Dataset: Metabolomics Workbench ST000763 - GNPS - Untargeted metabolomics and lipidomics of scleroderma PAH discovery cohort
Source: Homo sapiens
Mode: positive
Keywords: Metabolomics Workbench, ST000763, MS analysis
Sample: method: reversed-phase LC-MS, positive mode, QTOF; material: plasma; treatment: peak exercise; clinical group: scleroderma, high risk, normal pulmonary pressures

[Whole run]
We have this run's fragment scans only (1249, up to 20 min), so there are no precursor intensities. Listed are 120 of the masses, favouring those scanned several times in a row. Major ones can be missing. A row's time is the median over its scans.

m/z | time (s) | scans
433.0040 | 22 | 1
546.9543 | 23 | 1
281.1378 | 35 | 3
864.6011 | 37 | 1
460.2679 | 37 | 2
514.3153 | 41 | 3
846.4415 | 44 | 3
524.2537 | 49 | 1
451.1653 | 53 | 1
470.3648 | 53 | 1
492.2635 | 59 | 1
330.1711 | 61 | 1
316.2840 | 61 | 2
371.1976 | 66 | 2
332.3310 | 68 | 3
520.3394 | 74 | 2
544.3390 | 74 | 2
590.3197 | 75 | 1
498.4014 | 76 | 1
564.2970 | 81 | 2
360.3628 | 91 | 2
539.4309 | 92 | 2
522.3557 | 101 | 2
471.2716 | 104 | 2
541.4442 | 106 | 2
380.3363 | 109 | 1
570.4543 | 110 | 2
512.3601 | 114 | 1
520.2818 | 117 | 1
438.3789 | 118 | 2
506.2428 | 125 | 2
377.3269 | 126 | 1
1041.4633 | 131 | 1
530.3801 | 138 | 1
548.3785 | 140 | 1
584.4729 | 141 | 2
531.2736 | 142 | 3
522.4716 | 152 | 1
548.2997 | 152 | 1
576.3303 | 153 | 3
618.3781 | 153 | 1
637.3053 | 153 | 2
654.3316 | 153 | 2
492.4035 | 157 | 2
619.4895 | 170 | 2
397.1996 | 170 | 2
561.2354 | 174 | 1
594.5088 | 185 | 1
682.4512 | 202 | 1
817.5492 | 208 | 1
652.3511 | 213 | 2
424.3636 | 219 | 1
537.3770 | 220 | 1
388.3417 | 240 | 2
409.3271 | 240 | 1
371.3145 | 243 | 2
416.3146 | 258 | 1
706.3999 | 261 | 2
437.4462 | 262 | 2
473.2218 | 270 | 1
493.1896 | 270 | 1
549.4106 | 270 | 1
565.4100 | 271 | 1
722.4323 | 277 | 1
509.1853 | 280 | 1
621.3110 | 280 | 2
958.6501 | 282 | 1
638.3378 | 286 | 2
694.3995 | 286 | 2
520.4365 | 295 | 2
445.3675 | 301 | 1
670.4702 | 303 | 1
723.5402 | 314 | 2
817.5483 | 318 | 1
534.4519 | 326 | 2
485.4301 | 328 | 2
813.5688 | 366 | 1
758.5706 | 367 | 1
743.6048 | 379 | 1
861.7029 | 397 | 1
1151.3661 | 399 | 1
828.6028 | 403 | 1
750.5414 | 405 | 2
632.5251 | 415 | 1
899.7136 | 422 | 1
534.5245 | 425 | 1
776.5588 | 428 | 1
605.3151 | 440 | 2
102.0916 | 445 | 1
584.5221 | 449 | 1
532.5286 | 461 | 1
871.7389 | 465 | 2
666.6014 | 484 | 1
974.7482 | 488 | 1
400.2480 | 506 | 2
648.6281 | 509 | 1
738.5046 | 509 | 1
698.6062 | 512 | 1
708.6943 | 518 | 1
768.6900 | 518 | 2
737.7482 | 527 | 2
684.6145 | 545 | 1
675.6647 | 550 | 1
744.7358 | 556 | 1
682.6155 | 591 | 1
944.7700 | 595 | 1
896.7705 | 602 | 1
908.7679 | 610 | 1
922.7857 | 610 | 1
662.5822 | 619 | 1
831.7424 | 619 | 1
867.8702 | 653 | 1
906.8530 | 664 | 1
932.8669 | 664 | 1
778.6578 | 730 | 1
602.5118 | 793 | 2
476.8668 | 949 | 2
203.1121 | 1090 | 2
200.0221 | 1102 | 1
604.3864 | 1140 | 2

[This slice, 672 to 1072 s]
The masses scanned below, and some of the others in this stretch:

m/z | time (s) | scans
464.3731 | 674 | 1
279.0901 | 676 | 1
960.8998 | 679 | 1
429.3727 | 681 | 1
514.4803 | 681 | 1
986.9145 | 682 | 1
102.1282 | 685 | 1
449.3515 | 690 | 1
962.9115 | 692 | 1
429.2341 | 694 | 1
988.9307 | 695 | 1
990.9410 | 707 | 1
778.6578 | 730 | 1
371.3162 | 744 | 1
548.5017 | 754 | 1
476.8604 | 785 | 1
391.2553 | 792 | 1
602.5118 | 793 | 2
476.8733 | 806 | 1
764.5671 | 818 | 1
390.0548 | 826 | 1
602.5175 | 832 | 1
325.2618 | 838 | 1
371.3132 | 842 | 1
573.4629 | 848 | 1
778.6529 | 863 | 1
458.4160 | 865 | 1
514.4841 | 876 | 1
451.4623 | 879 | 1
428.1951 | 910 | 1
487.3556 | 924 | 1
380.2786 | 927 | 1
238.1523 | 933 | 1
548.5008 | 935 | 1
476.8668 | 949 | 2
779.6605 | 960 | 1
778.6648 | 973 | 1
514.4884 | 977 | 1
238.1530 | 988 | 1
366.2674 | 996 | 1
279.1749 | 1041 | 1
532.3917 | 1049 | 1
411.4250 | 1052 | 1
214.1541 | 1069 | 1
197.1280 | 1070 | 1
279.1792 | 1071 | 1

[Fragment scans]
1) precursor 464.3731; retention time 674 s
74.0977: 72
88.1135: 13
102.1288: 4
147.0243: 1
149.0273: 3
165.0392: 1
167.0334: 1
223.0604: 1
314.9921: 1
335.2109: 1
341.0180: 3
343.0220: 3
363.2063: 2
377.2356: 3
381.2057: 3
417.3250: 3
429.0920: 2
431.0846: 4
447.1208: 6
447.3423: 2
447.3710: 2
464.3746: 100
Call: Best ion formula, uncertain: C28H50NO4+. This scan alone may not settle the call.

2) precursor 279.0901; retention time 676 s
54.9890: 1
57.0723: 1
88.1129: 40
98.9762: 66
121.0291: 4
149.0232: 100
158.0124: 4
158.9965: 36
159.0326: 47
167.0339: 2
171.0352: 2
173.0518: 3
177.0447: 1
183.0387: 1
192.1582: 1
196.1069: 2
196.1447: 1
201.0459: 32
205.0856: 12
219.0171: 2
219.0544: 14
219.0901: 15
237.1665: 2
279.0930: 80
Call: Reads as metal adduct ion.

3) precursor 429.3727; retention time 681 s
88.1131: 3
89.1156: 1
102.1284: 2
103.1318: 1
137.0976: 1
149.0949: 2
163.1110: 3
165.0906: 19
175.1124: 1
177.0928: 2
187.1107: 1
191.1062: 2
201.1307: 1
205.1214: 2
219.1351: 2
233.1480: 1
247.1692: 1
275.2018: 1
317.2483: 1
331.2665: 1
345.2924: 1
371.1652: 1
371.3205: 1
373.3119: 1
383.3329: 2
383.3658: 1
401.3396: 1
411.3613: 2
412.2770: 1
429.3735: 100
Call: Ion formula C29H49O2+; adduct and structure open. This scan alone may not settle the call.
Peak assignments: 163.1110 C11H15O+; 165.0906 C10H13O2+; 175.1124 C12H15O+; 191.1062 C12H15O2+; 205.1214 C13H17O2+; 317.2483 C21H33O2+; 373.3119 C25H41O2+; 383.3329 C27H43O+; 401.3396 C27H45O2+; 411.3613 C29H47O+; 429.3735 C29H49O2+ precursor

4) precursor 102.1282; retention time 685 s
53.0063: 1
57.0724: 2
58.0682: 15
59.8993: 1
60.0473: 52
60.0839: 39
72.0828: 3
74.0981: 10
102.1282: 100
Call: Best ion formula, uncertain: C6H16N+. May be an in-source fragment. Some main peaks are unassigned, so the spectrum may be mixed.

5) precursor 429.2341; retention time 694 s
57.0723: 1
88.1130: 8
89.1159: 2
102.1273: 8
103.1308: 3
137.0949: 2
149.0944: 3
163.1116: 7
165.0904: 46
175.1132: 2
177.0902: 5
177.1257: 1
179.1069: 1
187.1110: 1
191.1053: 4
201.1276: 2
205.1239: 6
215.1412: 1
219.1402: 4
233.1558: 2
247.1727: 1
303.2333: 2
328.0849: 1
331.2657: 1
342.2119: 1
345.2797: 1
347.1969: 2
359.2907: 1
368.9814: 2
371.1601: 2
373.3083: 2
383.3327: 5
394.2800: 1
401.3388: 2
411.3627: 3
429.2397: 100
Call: Best ion formula, uncertain: C19H33N4O7+. This spectrum alone may not be enough to confirm it.
Peak assignments: 88.1130 C5H14N+; 102.1273 C6H16N+; 163.1116 C11H15O+; 165.0904 C10H13O2+; 177.0902 C11H13O2+

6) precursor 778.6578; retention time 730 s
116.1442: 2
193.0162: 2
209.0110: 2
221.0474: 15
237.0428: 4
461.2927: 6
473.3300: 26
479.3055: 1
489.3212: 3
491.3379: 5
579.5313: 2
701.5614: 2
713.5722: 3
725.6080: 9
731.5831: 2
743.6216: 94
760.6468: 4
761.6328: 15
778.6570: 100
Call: Precursor loses NH3 to 761.6328, H2O + NH3 to 743.6216. No formula scored well. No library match.

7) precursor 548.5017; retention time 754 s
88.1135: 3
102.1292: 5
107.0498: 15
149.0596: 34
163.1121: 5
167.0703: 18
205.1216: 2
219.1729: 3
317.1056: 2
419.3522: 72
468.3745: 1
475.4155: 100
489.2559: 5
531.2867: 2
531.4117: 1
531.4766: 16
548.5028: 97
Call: [M+NH4]+ of C35H62O3; probably Irganox 1076, CCCCCCCCCCCCCCCCCCOC(=O)CCc1cc(C(C)(C)C)c(O)c(C(C)(C)C)c1 or a near isomer. Likely class: Fatty Acyls.
Peak assignments: 107.0498 C7H7O+; 149.0596 C9H9O2+; 163.1121 C11H15O+; 167.0703 C9H11O3+; 419.3522 C27H47O3+; 475.4155 C31H55O3+; 531.4766 C35H63O3+; 548.5028 C35H66NO3+ precursor
Possible structures for C35H62O3 [M+NH4]+ (probability): Irganox 1076, CCCCCCCCCCCCCCCCCCOC(=O)CCc1cc(C(C)(C)C)c(O)c(C(C)(C)C)c1 (0.43); octadecyl 3-(2,3-ditert-butyl-4-hydroxyphenyl)propanoate, CCCCCCCCCCCCCCCCCCOC(=O)CCc1ccc(O)c(C(C)(C)C)c1C(C)(C)C (0.03); something else (0.54)

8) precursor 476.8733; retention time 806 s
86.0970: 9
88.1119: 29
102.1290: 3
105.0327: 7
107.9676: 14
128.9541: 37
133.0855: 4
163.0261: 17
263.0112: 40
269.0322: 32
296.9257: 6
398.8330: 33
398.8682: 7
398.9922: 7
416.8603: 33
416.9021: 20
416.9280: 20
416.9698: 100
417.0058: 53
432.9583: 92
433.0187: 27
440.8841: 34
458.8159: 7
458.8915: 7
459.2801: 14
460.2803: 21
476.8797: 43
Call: Fragments with one fitting formula: 88.1119 C5H14N+, 86.0970 C5H12N+. No formula scored well. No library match.

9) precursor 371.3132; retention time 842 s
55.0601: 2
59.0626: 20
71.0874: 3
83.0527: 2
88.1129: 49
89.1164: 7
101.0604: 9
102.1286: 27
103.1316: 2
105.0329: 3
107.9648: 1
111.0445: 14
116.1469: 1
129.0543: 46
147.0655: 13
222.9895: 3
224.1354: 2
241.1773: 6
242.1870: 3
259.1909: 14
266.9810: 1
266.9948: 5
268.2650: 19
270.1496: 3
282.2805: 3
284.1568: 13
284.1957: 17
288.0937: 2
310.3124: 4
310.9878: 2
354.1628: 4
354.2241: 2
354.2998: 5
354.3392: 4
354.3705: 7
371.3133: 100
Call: Best ion formula, uncertain: C22H43O4+. This scan alone may not settle the call.

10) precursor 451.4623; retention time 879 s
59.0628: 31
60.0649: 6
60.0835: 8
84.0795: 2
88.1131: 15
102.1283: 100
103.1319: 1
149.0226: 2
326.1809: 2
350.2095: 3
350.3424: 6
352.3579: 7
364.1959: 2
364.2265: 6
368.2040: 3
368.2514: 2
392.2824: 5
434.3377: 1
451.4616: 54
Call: Fragments with one fitting formula: 102.1283 C6H16N+, 88.1131 C5H14N+. No formula scored well. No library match.

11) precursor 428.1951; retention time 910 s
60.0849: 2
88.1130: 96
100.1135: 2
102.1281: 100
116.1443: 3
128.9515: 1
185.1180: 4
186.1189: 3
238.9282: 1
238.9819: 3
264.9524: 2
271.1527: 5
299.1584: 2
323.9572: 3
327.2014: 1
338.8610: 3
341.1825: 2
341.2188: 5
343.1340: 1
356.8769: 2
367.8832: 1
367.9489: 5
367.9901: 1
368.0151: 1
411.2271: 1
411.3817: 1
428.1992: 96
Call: Fragments with one fitting formula: 102.1281 C6H16N+, 88.1130 C5H14N+. Ranked ion formulas (unconfirmed): C17H34NO9S+ 0.15. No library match.

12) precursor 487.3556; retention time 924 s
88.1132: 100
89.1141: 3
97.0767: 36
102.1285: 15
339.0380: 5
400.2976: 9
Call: Fragments with one fitting formula: 102.1285 C6H16N+, 97.0767 C5H9N2+, 88.1132 C5H14N+. No formula scored well. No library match.

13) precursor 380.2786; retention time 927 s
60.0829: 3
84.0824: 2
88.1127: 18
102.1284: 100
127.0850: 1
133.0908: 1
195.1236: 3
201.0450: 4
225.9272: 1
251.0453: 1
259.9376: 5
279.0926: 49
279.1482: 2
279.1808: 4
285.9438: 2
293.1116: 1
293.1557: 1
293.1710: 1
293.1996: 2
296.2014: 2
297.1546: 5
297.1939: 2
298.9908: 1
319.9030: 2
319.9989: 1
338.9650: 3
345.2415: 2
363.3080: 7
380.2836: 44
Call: Fragments with one fitting formula: 102.1284 C6H16N+, 88.1127 C5H14N+. No formula scored well. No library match.

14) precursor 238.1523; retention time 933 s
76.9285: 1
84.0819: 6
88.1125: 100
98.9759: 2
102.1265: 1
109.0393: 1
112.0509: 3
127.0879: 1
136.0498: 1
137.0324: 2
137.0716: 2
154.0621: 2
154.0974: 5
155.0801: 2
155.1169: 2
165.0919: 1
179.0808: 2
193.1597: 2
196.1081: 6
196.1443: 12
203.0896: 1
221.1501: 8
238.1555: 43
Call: Fragments with one fitting formula: 88.1125 C5H14N+, 84.0819 C5H10N+. No formula scored well. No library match.

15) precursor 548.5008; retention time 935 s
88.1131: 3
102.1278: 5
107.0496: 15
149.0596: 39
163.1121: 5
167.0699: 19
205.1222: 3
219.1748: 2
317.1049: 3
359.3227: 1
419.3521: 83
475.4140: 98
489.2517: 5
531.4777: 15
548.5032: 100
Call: [M+NH4]+ of C35H62O3; probably Irganox 1076, CCCCCCCCCCCCCCCCCCOC(=O)CCc1cc(C(C)(C)C)c(O)c(C(C)(C)C)c1 or a near isomer. Likely class: Fatty Acyls.
Peak assignments: 107.0496 C7H7O+; 149.0596 C9H9O2+; 163.1121 C11H15O+; 167.0699 C9H11O3+; 419.3521 C27H47O3+; 475.4140 C31H55O3+; 531.4777 C35H63O3+; 548.5032 C35H66NO3+ precursor
Possible structures for C35H62O3 [M+NH4]+ (probability): Irganox 1076, CCCCCCCCCCCCCCCCCCOC(=O)CCc1cc(C(C)(C)C)c(O)c(C(C)(C)C)c1 (0.43); octadecyl 3-(2,3-ditert-butyl-4-hydroxyphenyl)propanoate, CCCCCCCCCCCCCCCCCCOC(=O)CCc1ccc(O)c(C(C)(C)C)c1C(C)(C)C (0.03); something else (0.54)

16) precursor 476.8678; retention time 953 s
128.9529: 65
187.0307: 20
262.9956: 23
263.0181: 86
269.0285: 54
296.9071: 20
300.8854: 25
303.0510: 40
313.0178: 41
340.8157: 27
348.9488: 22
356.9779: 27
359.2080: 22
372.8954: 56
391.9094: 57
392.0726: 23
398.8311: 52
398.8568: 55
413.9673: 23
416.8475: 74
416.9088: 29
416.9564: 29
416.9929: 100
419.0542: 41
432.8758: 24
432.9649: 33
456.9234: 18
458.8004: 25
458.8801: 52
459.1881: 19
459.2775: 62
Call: Precursor loses CO2 to 432.8758, C2H4O2 to 416.8475. No formula scored well. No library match.

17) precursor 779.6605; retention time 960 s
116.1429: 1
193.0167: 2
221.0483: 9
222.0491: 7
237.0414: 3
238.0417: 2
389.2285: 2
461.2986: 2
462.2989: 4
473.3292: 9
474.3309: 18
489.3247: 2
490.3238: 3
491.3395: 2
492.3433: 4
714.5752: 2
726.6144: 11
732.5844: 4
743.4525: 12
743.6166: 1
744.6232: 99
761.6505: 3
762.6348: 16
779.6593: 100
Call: Precursor loses NH3 to 762.6348, H2O + NH3 to 744.6232. No formula scored well. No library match.

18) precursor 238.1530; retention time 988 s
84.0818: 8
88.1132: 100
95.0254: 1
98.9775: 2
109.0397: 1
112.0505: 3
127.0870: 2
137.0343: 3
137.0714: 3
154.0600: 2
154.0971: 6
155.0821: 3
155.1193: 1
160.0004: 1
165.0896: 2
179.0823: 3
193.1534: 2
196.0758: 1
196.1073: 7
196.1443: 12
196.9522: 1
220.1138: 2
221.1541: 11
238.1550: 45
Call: Fragments with one fitting formula: 154.0971 C7H12N3O+, 88.1132 C5H14N+, 84.0818 C5H10N+. No formula scored well. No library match.

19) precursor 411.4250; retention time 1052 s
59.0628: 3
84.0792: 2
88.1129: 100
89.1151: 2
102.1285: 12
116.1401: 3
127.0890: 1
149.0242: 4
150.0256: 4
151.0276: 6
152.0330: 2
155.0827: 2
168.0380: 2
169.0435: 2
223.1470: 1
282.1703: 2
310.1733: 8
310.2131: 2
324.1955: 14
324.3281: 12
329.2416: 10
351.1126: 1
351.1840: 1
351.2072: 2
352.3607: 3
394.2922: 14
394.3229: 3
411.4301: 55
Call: Fragments with one fitting formula: 102.1285 C6H16N+, 88.1129 C5H14N+. No formula scored well. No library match.

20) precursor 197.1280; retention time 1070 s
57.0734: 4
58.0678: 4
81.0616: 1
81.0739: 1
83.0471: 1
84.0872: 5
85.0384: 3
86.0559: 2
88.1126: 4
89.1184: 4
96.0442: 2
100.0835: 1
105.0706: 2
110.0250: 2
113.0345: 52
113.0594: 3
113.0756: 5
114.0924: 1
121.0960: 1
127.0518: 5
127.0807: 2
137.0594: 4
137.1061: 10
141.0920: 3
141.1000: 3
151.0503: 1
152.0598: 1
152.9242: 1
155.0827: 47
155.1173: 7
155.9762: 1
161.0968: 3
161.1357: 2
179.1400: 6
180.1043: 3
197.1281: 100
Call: Ion C10H17N2O2+, likely [M+H]+ of C10H16N2O2; structure open. This scan alone may not settle the call.
Peak assignments: 88.1126 C5H14N+; 96.0442 C5H6NO+; 105.0706 C8H9+; 113.0345 C4H5N2O2+; 113.0594 C6H9O2+; 137.0594 C8H9O2+; 141.0920 C8H13O2+; 155.0827 C7H11N2O2+; 155.1173 C8H15N2O+; 197.1281 C10H17N2O2+ precursor

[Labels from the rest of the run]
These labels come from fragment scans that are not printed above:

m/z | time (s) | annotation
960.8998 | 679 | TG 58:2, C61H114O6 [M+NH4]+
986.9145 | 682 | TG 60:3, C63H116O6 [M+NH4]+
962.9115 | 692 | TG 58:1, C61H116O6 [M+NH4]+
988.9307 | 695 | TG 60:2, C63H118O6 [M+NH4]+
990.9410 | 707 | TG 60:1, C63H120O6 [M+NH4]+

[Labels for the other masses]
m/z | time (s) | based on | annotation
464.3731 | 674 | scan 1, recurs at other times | tentatively C28H50NO4+ (perhaps background, or a peak's tail)
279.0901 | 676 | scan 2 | probably a metal adduct ion
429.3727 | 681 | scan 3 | probably C29H49O2+
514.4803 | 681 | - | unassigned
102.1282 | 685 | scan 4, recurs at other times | tentatively C6H16N+ (the spectrum may be mixed) (perhaps background, or a peak's tail)
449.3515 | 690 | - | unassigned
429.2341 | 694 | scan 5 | tentatively C19H33N4O7+
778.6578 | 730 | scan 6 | unassigned
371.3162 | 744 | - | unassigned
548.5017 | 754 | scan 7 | likely Irganox 1076 or an isomer, C35H62O3 [M+NH4]+, usually a lab contaminant
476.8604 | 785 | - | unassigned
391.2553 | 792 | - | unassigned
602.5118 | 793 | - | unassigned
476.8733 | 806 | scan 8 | unassigned
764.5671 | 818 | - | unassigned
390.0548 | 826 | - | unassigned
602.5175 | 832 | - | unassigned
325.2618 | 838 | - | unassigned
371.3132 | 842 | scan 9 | tentatively C22H43O4+
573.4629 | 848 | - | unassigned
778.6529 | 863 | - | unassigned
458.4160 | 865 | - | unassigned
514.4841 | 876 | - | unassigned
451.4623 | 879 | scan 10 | unassigned
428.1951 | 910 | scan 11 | unassigned
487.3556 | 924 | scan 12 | unassigned
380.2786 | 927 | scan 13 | unassigned
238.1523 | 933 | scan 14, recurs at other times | unassigned (perhaps background, or a peak's tail)
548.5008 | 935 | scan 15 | likely Irganox 1076 or an isomer, C35H62O3 [M+NH4]+, usually a lab contaminant
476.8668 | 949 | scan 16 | unassigned
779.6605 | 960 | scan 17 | unassigned
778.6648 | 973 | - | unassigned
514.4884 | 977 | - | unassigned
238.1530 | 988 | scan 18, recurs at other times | unassigned (perhaps background, or a peak's tail)
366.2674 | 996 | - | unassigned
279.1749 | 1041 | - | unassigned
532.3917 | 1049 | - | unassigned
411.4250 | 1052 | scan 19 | unassigned
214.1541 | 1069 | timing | probably [M+NH4]+ of the molecule that gives 197.1280 (C10H16N2O2)
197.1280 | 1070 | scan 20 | probably C10H16N2O2 [M+H]+
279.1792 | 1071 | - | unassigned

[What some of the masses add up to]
- At 1070 s, 2 masses probably come from one molecule, C10H16N2O2: 197.1280 [M+H]+ and 214.1541 [M+NH4]+.